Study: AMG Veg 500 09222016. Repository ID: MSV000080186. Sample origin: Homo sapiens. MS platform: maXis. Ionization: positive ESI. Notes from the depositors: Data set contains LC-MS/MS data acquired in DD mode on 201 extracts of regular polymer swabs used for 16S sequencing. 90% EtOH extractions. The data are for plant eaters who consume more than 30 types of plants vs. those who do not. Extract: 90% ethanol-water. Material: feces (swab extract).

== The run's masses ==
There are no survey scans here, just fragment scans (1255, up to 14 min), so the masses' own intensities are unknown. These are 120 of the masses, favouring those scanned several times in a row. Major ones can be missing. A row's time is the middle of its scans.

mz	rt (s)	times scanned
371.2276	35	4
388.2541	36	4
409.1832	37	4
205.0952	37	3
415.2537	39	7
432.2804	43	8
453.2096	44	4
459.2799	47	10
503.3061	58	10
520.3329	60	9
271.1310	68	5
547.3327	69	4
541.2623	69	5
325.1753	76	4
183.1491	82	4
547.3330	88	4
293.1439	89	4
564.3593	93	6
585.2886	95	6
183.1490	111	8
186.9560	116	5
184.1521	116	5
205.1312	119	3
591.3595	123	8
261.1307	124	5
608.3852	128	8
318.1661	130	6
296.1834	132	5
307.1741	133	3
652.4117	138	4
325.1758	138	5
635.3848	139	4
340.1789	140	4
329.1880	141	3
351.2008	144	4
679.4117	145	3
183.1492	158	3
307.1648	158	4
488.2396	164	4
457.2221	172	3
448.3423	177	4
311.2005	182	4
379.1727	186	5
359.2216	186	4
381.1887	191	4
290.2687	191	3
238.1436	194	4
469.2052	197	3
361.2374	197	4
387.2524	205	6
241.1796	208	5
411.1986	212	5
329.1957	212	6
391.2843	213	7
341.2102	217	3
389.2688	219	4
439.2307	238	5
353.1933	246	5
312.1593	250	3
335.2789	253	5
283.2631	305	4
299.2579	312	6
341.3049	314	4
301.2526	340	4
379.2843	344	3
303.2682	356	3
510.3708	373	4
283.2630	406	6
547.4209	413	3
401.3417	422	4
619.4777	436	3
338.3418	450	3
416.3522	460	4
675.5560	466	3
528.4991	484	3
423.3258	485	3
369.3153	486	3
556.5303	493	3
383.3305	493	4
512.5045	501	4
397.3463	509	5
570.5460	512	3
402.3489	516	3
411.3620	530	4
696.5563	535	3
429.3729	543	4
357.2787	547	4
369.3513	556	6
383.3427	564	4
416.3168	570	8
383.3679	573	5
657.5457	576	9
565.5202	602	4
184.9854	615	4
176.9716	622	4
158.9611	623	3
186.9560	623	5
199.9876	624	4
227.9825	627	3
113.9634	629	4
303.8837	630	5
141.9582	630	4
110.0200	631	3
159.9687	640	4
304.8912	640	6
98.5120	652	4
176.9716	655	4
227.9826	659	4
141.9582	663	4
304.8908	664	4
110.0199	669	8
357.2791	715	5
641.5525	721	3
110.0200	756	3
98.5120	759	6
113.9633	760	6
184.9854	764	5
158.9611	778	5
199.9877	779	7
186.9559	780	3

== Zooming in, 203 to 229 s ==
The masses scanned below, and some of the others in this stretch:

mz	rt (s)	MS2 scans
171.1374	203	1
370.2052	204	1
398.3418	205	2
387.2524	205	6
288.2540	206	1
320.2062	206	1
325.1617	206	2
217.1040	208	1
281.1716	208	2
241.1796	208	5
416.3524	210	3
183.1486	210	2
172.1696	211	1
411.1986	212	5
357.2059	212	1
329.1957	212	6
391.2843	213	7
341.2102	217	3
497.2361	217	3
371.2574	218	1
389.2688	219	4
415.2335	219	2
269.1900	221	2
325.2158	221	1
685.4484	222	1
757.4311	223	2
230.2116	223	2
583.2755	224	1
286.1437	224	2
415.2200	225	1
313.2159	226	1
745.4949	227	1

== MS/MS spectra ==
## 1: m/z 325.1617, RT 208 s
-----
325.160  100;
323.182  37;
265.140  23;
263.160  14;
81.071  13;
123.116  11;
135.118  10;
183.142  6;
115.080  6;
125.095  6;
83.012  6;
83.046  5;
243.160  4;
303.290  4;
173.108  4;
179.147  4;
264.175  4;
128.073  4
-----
Ion formula probably C15H26NaO6+. This scan alone may not settle the call.

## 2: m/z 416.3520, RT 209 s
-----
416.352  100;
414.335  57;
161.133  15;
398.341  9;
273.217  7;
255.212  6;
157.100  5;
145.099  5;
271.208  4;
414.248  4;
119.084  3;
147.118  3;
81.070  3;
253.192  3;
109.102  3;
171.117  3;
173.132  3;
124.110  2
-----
The ion is C27H46NO2+.

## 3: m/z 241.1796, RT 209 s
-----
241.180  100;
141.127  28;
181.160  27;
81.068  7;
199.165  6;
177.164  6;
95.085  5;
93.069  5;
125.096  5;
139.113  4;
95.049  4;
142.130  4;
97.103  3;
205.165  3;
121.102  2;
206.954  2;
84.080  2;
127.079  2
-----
Ion formula probably C14H25O3+. This scan alone may not settle the call.

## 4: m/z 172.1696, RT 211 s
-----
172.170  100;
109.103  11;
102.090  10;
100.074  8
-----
The ion is C10H22NO+.

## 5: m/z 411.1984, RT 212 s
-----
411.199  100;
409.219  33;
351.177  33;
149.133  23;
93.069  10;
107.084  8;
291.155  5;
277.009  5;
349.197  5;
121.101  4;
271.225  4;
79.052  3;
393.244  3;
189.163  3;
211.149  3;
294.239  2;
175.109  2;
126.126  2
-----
C19H32NaO8+; most likely C19H32O8 as [M+Na]+. No structure assigned. Class: Carboxylic acids and derivatives.
Peak assignments:
- 411.199: C19H32NaO8+ (precursor)
- 351.177: C17H28NaO6+
- 349.197: C18H30NaO5+
- 189.163: C14H21+
- 175.109: C10H16NaO+
- 149.133: C11H17+
- 121.101: C9H13+
- 107.084: C8H11+
- 93.069: C7H9+

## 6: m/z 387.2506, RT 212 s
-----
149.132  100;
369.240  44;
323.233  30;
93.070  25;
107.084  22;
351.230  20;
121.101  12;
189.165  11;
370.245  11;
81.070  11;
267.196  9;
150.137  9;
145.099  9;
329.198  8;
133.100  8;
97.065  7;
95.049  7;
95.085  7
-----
Mass differences fit H2O to 369.240, 2 H2O to 351.230. Small ions: 149.132 C11H17+, 121.101 C9H13+, 95.085 C7H11+, 95.049 C6H7O+, 93.070 C7H9+, 81.070 C6H9+. No confident formula. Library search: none.

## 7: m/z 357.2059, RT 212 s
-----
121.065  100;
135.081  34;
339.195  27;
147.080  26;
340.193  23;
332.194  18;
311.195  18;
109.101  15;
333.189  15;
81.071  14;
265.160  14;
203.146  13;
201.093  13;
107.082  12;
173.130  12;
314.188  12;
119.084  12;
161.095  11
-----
C22H29O4+; most likely C22H28O4 as [M+H]+. No structure assigned.
Peak assignments:
- 339.195: C22H27O3+
- 314.188: C20H26O3+•
- 147.080: C10H11O+
- 135.081: C9H11O+
- 121.065: C8H9O+
- 109.101: C8H13+
Structure candidates for C22H28O4 [M+H]+, most likely first:
- CC1CC2C3CCC4=CC(=O)C=CC4(C)C34OC4CC2(C)C1C(=O)CO 19%
- CC1CC2C(C(O)CC3(C)C(=C(O)C=O)CCC23)C2(C)C=CC(=O)C=C12 16%
- CC1CC2C(C(O)CC3(C)C(C(=O)C=O)CCC23)C2(C)C=CC(=O)C=C12 8%
- not listed 57%

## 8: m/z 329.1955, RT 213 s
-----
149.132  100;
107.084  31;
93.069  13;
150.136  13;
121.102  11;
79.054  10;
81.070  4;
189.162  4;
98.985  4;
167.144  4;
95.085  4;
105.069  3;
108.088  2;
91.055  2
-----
C17H29O6+; most likely C17H28O6 as [M+H]+. No structure assigned. Class: Carboxylic acids and derivatives.
Peak assignments:
- 149.132: C11H17+
- 121.102: C9H13+
- 107.084: C8H11+
- 93.069: C7H9+
- 79.054: C6H7+

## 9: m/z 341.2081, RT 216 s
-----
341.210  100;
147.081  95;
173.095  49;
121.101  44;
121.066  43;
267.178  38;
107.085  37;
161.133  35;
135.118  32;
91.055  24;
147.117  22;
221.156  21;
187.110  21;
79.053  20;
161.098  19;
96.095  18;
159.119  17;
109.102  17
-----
Ion formula probably C20H30NaO3+. Another ion of the same compound would help confirm this.

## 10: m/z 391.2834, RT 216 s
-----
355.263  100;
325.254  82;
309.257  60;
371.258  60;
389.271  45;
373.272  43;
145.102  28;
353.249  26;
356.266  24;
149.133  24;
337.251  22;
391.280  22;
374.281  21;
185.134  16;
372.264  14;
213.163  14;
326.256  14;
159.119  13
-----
[M+H]+ of C24H38O4; probably 12-Ketolithocholic acid, CC(CCC(=O)O)C1CCC2C3CCC4CC(O)CCC4(C)C3CC(=O)C12C or a near isomer.

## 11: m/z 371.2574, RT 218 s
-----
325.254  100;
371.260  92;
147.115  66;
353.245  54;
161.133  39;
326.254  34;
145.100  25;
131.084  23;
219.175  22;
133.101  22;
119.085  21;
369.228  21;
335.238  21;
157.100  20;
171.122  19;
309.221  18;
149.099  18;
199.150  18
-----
Small ions: 161.133 C12H17+, 145.100 C11H13+, 133.101 C10H13+, 119.085 C9H11+. No confident formula. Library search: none.

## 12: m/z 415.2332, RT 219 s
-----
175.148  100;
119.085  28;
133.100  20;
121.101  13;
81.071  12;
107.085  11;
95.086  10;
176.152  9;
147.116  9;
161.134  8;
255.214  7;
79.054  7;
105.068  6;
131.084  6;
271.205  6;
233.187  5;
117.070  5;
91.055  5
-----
C21H35O8+; most likely C21H34O8 as [M+H]+. No structure assigned.
Peak assignments:
- 271.205: C19H27O+
- 175.148: C13H19+
- 147.116: C11H15+
- 121.101: C9H13+
- 119.085: C9H11+
- 117.070: C9H9+
- 107.085: C8H11+
- 95.086: C7H11+
- 91.055: C7H7+
- 81.071: C6H9+
- 79.054: C6H7+
Structure candidates for C21H34O8 [M+H]+, most likely first:
- CC(=O)OC(C)C=CC1=C(C)CC(OC2OC(CO)C(O)C(O)C2O)CC1(C)C (in silico) 11%
- not listed 89%

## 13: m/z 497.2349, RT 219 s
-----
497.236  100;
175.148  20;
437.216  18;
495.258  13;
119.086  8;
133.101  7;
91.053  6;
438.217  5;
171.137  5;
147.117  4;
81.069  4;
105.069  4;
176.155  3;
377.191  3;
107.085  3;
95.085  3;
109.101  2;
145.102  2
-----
Ion formula probably C23H38NaO10+.
Peak assignments:
- 497.236: C23H38NaO10+ (precursor)
- 437.216: C23H33O8+
- 175.148: C13H19+
- 171.137: C10H19O2+
- 147.117: C11H15+
- 133.101: C10H13+
- 119.086: C9H11+
- 109.101: C8H13+
- 107.085: C8H11+
- 105.069: C8H9+
- 95.085: C7H11+
- 91.053: C7H7+
- 81.069: C6H9+

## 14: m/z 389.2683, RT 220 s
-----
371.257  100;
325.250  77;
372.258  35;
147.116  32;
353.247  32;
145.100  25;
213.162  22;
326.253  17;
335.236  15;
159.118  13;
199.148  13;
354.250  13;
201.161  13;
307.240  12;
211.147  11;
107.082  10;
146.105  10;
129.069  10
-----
C24H37O4+; most likely C24H36O4 as [M+H]+. No structure assigned. Class: Steroids and steroid derivatives. This scan alone may not settle the call.
Peak assignments:
- 371.257: C24H35O3+
- 353.247: C24H33O2+
- 335.236: C24H31O+
- 213.162: C16H21+
- 211.147: C16H19+
- 199.148: C15H19+
- 147.116: C11H15+
- 145.100: C11H13+
- 129.069: C10H9+
Structure candidates for C24H36O4 [M+H]+, most likely first:
- 3,12-Diketocholanic acid, CC(CCC(=O)O)C1CCC2C3CCC4CC(=O)CCC4(C)C3CC(=O)C12C 43%
- 7,12-Dioxo-5beta-cholan-24-oic acid, CC(CCC(=O)O)C1CCC2C3C(=O)CC4CCCCC4(C)C3CC(=O)C12C 4%
- CC(CCC(=O)O)C1CCC2C3CCC4CCCC(=O)C4(C)C3CC(=O)C12C 4%
- 3,7-Diketocholanic acid, CC(CCC(=O)O)C1CCC2C3C(=O)CC4CC(=O)CCC4(C)C3CCC12C 3%
- not listed 46%

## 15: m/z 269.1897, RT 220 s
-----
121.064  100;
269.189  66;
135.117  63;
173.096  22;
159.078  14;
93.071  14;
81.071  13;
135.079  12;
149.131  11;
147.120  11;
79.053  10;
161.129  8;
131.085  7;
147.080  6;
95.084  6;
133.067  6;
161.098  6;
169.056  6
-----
The ion is C19H25O+. This scan alone may not settle the call.
Peak assignments:
- 269.189: C19H25O+ (precursor)
- 173.096: C12H13O+
- 147.080: C10H11O+
- 135.117: C10H15+
- 131.085: C10H11+
- 121.064: C8H9O+
- 79.053: C6H7+
Structure candidates, most likely first:
- Boldenone, CC12C=CC(=O)C=C1CCC1C2CCC2(C)C(O)CCC12 as [M+H-H2O]+ 23%
- CC1=C2CCC3C(CCC4=CC(=O)C=CC43C)C2CC1 as [M+H]+ 19%
- COc1ccc2c(c1)CCC1C2CCC2(C)C=CCC12 as [M+H]+ 3%
- not listed 55%

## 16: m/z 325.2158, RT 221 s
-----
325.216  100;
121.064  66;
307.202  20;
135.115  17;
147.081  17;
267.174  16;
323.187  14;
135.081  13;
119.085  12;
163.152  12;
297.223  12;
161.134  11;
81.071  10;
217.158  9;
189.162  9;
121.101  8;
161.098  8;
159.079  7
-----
The ion is C22H29O2+. This scan alone may not settle the call.
Peak assignments:
- 325.216: C22H29O2+ (precursor)
- 267.174: C19H23O+
- 217.158: C15H21O+
- 159.079: C11H11O+
- 147.081: C10H11O+
- 135.081: C9H11O+
- 121.101: C9H13+
- 121.064: C8H9O+
- 119.085: C9H11+
- 81.071: C6H9+
Structure candidates for C22H28O2 [M+H]+, most likely first:
- CC12C=CC(=O)C=C1CCC1C2CCC2(C)C1CCC21CCC1=O 5%
- COc1ccc2c(c1)CCC1C2CCC2(C)C3(O)CC=CC12CC3 3%
- CCC=C1CC2C(CCC3(C)C(=O)CCC23)C2(C)C=CC(=O)C=C12 3%
- not listed 89%

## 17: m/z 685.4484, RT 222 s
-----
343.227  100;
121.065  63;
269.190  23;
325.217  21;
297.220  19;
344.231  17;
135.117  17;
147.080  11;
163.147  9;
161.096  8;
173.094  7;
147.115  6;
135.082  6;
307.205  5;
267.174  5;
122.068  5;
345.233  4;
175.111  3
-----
The ion is C44H61O6+. Class: Steroids and steroid derivatives.
Peak assignments:
- 343.227: C22H31O3+
- 307.205: C22H27O+
- 297.220: C21H29O+
- 269.190: C19H25O+
- 267.174: C19H23O+
- 163.147: C12H19+
- 161.096: C11H13O+
- 147.080: C10H11O+
- 135.117: C10H15+
- 121.065: C8H9O+

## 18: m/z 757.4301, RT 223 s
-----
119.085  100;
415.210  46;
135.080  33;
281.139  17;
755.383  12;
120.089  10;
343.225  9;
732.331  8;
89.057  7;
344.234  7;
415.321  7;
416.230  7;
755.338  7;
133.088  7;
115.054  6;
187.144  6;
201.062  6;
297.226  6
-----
Small ions: 135.080 C9H11O+, 119.085 C9H11+, 115.054 C9H7+. No confident formula. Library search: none.

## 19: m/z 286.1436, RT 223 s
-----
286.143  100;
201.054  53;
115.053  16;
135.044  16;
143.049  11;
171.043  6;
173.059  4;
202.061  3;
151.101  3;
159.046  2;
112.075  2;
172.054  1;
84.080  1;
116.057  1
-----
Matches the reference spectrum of Piperine. Formula C17H19NO3, ion [M+H]+, structure O=C(C=CC=Cc1ccc2c(c1)OCO2)N1CCCCC1. Compound class: Alkaloids and derivatives.
Peak assignments:
- 286.143: C17H20NO3+ (precursor)
- 201.054: C12H9O3+ (*C(=O)C=CC=Cc1ccc2c(c1)OCO2)
- 173.059: C11H9O2+ (*C=CC=Cc1ccc2c(c1)OCO2)
- 171.043: C11H7O2+
- 143.049: C10H7O+
- 135.044: C8H7O2+
- 115.053: C9H7+
- 112.075: C6H10NO+ (*C(=O)N1CCCCC1)
- 84.080: C5H10N+ tetrahydropyridinium (piperidine type)

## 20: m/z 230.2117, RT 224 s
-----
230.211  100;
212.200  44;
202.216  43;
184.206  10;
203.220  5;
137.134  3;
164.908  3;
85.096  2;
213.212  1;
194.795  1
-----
C13H28NO2+; most likely C13H27NO2 as [M+H]+. No structure assigned.
Peak assignments:
- 230.211: C13H28NO2+ (precursor)
- 212.200: C13H26NO+
- 202.216: C12H28NO+
- 184.206: C12H26N+

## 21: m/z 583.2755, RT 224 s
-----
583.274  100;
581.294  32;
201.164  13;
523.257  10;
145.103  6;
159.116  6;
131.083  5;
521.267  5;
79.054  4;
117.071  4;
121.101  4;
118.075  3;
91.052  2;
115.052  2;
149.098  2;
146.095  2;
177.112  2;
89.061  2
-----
Small ions: 159.116 C12H15+, 121.101 C9H13+, 79.054 C6H7+. No confident formula. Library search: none.

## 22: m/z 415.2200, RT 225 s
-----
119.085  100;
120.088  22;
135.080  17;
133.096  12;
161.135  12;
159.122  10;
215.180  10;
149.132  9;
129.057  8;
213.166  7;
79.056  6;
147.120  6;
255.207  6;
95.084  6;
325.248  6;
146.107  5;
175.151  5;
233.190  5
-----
Small ions: 149.132 C11H17+, 135.080 C9H11O+. No confident formula. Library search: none.

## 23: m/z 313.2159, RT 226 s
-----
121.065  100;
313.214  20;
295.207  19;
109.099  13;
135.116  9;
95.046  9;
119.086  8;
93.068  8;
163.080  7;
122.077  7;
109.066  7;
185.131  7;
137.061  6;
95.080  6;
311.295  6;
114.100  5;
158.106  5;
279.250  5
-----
C21H29O2+; most likely C21H28O2 as [M+H]+. No structure assigned.
Peak assignments:
- 313.214: C21H29O2+ (precursor)
- 135.116: C10H15+
- 121.065: C8H9O+
- 119.086: C9H11+
- 109.066: C7H9O+
Structure candidates for C21H28O2 [M+H]+, most likely first:
- Delta(1)-progesterone, CC(=O)C1CCC2C3CCC4=CC(=O)C=CC4(C)C3CCC12C 33%
- 18-hydroxypregna-1,4,20-trien-3-one, C=CC1CCC2C3CCC4=CC(=O)C=CC4(C)C3CCC12CO 11%
- CC12C=CC(=O)C=C1CCC1C2CCC2(C)C(=CCO)CCC12 (in silico) 3%
- not listed 53%

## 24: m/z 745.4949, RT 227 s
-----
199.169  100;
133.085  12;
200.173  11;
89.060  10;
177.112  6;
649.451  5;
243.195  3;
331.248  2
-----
[M+H]+ of C36H72O15; best candidate, uncertain: CCCCCCCCCC(=O)OCCOCCOCCOCCOCCOCCOCCOCCOCCOCCOCCOCCOCCO. Class: Fatty Acyls.
Peak assignments:
- 649.451: C34H65O11+
- 199.169: C12H23O2+
- 177.112: C8H17O4+
- 133.085: C6H13O3+
- 89.060: C4H9O2+
Structure candidates for C36H72O15 [M+H]+, most likely first:
- CCCCCCCCCC(=O)OCCOCCOCCOCCOCCOCCOCCOCCOCCOCCOCCOCCOCCO 68%
- not listed 32%

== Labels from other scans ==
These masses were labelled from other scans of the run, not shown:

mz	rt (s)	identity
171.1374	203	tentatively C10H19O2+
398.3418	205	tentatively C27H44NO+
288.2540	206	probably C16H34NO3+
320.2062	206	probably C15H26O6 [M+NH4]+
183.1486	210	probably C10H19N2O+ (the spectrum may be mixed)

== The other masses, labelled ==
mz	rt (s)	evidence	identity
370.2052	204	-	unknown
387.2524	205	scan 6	unknown
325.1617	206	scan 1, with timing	probably [M+Na]+ of the molecule that gives 320.2062 (C15H26O6)
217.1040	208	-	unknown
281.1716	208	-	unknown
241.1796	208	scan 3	tentatively C14H25O3+
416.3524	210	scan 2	probably C27H46NO2+
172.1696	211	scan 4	probably C10H22NO+
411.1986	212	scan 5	probably C19H32O8 [M+Na]+
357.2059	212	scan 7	probably C22H28O4 [M+H]+
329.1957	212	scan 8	probably C17H28O6 [M+H]+
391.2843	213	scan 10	likely 12-Ketolithocholic acid or an isomer, C24H38O4 [M+H]+
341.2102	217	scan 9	tentatively C20H30NaO3+
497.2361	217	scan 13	tentatively C23H38NaO10+
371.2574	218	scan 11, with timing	probably [M+H-H2O]+ of the molecule that gives 389.2688 (C24H36O4)
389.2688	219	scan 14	probably C24H36O4 [M+H]+
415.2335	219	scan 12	probably C21H34O8 [M+H]+
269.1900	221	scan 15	probably C19H25O+
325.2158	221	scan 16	probably C22H29O2+
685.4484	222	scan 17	C44H61O6+
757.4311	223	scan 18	unknown
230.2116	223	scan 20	probably C13H27NO2 [M+H]+
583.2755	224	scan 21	unknown
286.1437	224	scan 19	putatively Piperine, C17H19NO3 [M+H]+
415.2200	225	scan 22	unknown
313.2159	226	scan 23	probably C21H28O2 [M+H]+
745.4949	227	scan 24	tentatively CCCCCCCCCC(=O)OCCOCCOCCOCCOCCOCCOCCOCCOCCOCCOCCOCCOCCO, C36H72O15 [M+H]+, usually a lab contaminant

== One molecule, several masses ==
- At 206 s, 2 masses probably come from one molecule, C15H26O6: 320.2062 [M+NH4]+ and 325.1617 [M+Na]+.
- At 219 s, 2 masses probably come from one molecule, C24H36O4: 389.2688 [M+H]+ and 371.2574 [M+H-H2O]+.